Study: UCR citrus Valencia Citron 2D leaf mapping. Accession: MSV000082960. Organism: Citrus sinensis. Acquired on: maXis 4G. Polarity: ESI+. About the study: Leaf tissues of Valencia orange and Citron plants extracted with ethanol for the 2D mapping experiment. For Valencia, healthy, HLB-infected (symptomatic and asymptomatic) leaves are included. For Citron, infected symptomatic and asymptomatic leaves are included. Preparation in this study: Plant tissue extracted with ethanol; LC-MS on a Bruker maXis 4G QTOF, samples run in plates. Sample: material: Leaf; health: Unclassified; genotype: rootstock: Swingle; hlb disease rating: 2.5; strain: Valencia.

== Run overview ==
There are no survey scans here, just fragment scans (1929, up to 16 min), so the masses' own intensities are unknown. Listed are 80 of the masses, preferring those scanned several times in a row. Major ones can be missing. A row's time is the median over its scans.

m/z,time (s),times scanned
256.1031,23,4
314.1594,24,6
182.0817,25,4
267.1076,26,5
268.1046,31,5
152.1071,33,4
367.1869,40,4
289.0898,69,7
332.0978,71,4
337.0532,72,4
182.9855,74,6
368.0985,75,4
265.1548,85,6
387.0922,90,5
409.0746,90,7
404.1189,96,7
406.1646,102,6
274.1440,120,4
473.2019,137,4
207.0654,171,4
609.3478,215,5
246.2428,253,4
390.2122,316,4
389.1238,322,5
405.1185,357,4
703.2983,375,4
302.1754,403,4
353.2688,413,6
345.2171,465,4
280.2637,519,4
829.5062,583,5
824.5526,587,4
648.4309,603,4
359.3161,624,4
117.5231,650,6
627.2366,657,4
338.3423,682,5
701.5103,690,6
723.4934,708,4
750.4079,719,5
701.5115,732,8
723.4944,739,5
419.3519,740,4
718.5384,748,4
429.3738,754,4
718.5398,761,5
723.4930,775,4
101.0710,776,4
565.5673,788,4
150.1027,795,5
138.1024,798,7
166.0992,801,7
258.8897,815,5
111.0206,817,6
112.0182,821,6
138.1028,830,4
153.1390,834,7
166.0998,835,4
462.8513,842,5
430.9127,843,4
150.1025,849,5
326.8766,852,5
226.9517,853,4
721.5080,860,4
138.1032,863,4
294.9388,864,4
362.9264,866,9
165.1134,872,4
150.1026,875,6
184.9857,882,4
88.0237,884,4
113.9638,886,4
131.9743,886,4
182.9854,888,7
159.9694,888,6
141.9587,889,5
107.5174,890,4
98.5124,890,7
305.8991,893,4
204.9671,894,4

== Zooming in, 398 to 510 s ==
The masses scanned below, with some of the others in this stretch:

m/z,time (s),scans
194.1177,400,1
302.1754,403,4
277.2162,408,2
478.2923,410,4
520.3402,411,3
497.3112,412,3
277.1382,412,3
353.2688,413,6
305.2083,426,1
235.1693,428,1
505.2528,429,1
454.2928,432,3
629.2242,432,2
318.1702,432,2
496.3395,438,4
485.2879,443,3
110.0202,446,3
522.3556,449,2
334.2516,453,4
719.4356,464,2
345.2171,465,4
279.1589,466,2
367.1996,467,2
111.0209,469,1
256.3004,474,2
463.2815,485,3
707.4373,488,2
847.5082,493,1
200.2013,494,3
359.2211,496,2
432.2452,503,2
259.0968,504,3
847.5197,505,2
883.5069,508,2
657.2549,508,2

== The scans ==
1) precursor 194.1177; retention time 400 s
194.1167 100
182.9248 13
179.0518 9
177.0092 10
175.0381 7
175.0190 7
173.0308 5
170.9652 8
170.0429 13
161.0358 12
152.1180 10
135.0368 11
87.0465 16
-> Ion formula probably C11H16NO2+.

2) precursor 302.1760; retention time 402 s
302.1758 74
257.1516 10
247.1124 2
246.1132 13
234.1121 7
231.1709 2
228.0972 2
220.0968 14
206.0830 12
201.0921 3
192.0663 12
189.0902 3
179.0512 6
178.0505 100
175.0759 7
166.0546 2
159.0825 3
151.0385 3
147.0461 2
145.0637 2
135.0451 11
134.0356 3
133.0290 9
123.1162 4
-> C18H24NO3+; most likely C18H23NO3 as [M+H]+. No structure assigned. Estimated probability 0.97. Likely class: Prenol lipids.
Assigned peaks:
- 302.1758 C18H24NO3+ (precursor)
- 246.1132 C14H16NO3+
- 234.1121 C13H16NO3+
- 220.0968 C12H14NO3+
- 192.0663 C10H10NO3+
- 178.0505 C9H8NO3+
- 175.0759 C11H11O2+
- 135.0451 C8H7O2+
- 133.0290 C8H5O2+
- 123.1162 C9H15+

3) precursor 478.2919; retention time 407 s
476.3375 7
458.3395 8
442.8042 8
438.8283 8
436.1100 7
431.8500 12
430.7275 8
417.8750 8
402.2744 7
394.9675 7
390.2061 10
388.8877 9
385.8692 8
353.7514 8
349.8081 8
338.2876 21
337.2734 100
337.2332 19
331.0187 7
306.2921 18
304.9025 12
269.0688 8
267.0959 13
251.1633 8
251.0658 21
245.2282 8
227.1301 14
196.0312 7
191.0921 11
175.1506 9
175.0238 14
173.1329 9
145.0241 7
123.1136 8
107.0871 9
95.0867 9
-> lysophosphatidylethanolamine; LPE 18:2; C23H44NO7P; [M+H]+.
Assigned peaks:
- 390.2061 C18H33NO6P+
- 337.2734 C21H37O3+
- 227.1301 C15H17NO+•
- 173.1329 C13H17+
- 95.0867 C7H11+

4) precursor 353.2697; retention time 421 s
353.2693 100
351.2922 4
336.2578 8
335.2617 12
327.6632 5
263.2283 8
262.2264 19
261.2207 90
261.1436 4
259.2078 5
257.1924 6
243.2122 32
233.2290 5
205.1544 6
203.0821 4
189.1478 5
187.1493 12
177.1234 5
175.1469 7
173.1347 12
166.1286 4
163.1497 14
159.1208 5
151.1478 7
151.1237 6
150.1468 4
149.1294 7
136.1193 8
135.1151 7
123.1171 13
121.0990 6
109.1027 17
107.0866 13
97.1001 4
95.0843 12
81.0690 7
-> Ion formula C21H37O4+; adduct and structure open. Estimated probability 1.00.
Assigned peaks:
- 353.2693 C21H37O4+ (precursor)
- 261.2207 C18H29O+
- 243.2122 C18H27+
- 187.1493 C14H19+
- 151.1478 C11H19+
- 123.1171 C9H15+
- 107.0866 C8H11+

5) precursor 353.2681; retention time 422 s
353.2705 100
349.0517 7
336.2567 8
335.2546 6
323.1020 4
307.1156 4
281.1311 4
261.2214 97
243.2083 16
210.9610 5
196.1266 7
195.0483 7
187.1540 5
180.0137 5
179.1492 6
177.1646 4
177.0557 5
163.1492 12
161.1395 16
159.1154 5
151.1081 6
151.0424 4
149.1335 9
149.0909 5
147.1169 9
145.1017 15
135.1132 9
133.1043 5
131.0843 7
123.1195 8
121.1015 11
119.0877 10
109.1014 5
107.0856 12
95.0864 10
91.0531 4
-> Ion formula C21H37O4+; adduct and structure open. Estimated probability 1.00.
Assigned peaks:
- 353.2705 C21H37O4+ (precursor)
- 261.2214 C18H29O+
- 177.1646 C13H21+
- 163.1492 C12H19+
- 149.1335 C11H17+
- 147.1169 C11H15+
- 145.1017 C11H13+
- 121.1015 C9H13+
- 109.1014 C8H13+
- 107.0856 C8H11+
- 95.0864 C7H11+

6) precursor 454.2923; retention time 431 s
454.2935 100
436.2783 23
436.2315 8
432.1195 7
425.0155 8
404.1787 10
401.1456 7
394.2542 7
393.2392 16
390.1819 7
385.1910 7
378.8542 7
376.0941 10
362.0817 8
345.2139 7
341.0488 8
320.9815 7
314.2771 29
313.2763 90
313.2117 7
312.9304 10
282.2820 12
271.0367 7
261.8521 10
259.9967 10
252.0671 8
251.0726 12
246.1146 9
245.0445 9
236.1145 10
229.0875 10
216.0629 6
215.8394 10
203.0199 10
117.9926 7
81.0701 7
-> Lipid: LPE 16:0 (C21H44NO7P, [M+H]+).
Assigned peaks:
- 454.2935 C21H45NO7P+ (precursor)
- 393.2392 C19H38O6P+
- 229.0875 C10H16NO3P+•
- 216.0629 C5H15NO6P+
- 81.0701 C6H9+

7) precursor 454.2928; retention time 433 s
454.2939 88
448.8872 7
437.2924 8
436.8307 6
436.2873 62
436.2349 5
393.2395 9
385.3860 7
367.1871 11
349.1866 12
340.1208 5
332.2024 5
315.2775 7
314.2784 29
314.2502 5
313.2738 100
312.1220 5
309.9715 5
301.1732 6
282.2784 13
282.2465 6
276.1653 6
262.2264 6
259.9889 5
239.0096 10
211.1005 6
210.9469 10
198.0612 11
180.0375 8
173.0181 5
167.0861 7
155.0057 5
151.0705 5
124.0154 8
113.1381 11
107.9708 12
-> Level 3: LPE 16:0 | C21H44NO7P | [M+H]+. The spectrum gives chain length, not branching or attachment site.
Assigned peaks:
- 454.2939 C21H45NO7P+ (precursor)
- 393.2395 C19H38O6P+
- 367.1871 C16H32O7P+
- 313.2738 C19H37O3+
- 312.1220 C11H23NO7P+
- 282.2784 C18H36NO+
- 167.0861 C13H11+
- 124.0154 C2H7NO3P+

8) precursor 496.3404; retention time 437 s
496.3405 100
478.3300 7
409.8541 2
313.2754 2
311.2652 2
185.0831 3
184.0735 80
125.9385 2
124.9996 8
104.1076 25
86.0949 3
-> [M+H]+ of LPC 16:0, C24H50NO7P (rule-based lipid annotation). Branching and the place of the chain on the backbone are not determined.
Assigned peaks:
- 496.3405 C24H51NO7P+ (precursor)
- 478.3300 C24H49NO6P+
- 184.0735 C5H15NO4P+
- 124.9996 C2H6O4P+
- 104.1076 C5H14NO+

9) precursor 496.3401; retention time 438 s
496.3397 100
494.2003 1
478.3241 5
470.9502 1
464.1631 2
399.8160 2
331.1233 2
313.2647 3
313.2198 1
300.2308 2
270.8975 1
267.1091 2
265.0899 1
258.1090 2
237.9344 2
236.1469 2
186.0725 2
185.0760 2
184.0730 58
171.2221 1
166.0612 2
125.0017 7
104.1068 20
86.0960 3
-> Lipid: LPC 16:0 (C24H50NO7P, [M+H]+).
Assigned peaks:
- 496.3397 C24H51NO7P+ (precursor)
- 184.0730 C5H15NO4P+
- 104.1068 C5H14NO+
- 86.0960 C5H12N+

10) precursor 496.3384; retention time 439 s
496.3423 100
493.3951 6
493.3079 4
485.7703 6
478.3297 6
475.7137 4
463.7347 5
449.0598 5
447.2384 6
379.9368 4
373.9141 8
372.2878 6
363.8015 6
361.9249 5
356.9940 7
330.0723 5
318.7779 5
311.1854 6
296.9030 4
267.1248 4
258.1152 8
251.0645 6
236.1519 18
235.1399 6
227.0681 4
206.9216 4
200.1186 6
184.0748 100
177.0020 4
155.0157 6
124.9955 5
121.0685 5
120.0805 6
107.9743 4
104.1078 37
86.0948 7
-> LPC 16:0, C24H50NO7P, [M+H]+; lysophosphatidylcholine by its class-specific fragments.
Assigned peaks:
- 496.3423 C24H51NO7P+ (precursor)
- 478.3297 C24H49NO6P+
- 227.0681 C7H16O6P+
- 120.0805 C8H10N+
- 104.1078 C5H14NO+

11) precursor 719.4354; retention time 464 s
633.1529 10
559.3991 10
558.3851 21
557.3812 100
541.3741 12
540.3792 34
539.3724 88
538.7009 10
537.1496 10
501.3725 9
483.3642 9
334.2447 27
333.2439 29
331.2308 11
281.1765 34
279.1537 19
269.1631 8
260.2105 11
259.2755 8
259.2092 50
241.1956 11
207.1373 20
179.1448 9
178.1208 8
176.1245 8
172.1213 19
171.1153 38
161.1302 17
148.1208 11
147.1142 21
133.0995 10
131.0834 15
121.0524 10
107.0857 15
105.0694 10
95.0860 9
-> Precursor loses C6H10O5 to 557.3812, C6H12O6 to 539.3724. By mass alone: 107.0857 C8H11+, 105.0694 C8H9+, 95.0860 C7H11+. No formula scored well. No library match.

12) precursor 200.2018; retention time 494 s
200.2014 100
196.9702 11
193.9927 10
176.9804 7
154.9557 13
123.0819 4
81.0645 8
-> Ion formula probably C12H26NO+. This scan alone may not settle the call.

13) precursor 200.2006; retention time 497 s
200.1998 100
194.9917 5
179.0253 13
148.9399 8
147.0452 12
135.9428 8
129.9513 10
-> Ion formula probably C12H26NO+.

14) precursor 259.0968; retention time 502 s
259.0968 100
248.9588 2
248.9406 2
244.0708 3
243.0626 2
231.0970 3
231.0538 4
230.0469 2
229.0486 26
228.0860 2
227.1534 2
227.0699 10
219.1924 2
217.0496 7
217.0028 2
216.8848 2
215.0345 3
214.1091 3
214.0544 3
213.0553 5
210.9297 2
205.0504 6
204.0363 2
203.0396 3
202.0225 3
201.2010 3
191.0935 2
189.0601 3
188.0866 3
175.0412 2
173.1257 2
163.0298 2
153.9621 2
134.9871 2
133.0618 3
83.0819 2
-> C15H15O4+; most likely C15H14O4 as [M+H]+. No structure assigned.

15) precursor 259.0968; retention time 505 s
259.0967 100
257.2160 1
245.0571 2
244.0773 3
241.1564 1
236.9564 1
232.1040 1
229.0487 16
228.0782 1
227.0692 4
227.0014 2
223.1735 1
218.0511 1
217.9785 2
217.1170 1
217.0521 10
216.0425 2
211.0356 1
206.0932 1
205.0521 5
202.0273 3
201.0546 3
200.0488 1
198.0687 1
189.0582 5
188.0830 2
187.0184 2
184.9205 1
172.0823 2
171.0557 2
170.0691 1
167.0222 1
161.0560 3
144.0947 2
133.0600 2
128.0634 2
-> Ion formula C15H15O4+; adduct and structure open.

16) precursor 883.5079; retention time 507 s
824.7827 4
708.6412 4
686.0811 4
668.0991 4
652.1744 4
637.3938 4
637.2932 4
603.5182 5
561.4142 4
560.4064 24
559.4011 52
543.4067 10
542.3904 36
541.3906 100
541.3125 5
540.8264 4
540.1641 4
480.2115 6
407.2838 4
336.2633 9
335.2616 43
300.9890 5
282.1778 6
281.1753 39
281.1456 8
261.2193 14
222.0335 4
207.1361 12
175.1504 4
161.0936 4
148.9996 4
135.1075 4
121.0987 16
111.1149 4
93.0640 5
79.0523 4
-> Ion formula probably C46H75O16+. This scan alone may not settle the call. Estimated probability 0.82.
Assigned peaks:
- 637.3938 C35H57O10+
- 561.4142 C34H57O6+
- 559.4011 C34H55O6+
- 543.4067 C34H55O5+
- 541.3906 C34H53O5+
- 281.1753 C16H25O4+

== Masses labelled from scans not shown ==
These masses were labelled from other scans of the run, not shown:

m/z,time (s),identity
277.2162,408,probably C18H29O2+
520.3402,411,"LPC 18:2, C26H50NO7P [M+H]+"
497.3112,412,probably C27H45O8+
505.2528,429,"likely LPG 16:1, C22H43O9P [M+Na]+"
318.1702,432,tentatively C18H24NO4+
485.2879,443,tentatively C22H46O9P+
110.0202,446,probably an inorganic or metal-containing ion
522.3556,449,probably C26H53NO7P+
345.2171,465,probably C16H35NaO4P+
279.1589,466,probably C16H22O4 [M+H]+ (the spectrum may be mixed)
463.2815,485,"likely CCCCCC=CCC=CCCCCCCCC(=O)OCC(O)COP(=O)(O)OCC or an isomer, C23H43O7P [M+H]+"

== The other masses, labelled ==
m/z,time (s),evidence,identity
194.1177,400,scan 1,tentatively C11H16NO2+
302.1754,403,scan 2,probably C18H23NO3 [M+H]+
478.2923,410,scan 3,"LPE 18:2, C23H44NO7P [M+H]+"
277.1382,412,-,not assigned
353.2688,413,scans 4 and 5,C21H37O4+
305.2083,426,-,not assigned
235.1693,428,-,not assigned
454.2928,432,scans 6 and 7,"LPE 16:0, C21H44NO7P [M+H]+"
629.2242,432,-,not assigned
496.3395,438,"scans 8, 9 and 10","LPC 16:0, C24H50NO7P [M+H]+"
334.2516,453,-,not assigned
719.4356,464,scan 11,not assigned
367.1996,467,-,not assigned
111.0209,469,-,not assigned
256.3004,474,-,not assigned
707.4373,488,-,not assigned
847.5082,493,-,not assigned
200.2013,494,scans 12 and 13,tentatively C12H26NO+
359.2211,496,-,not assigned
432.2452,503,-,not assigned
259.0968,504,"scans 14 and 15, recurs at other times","probably C15H14O4 [M+H]+ (perhaps background, or a peak's tail)"
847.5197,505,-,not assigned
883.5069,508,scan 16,tentatively C46H75O16+
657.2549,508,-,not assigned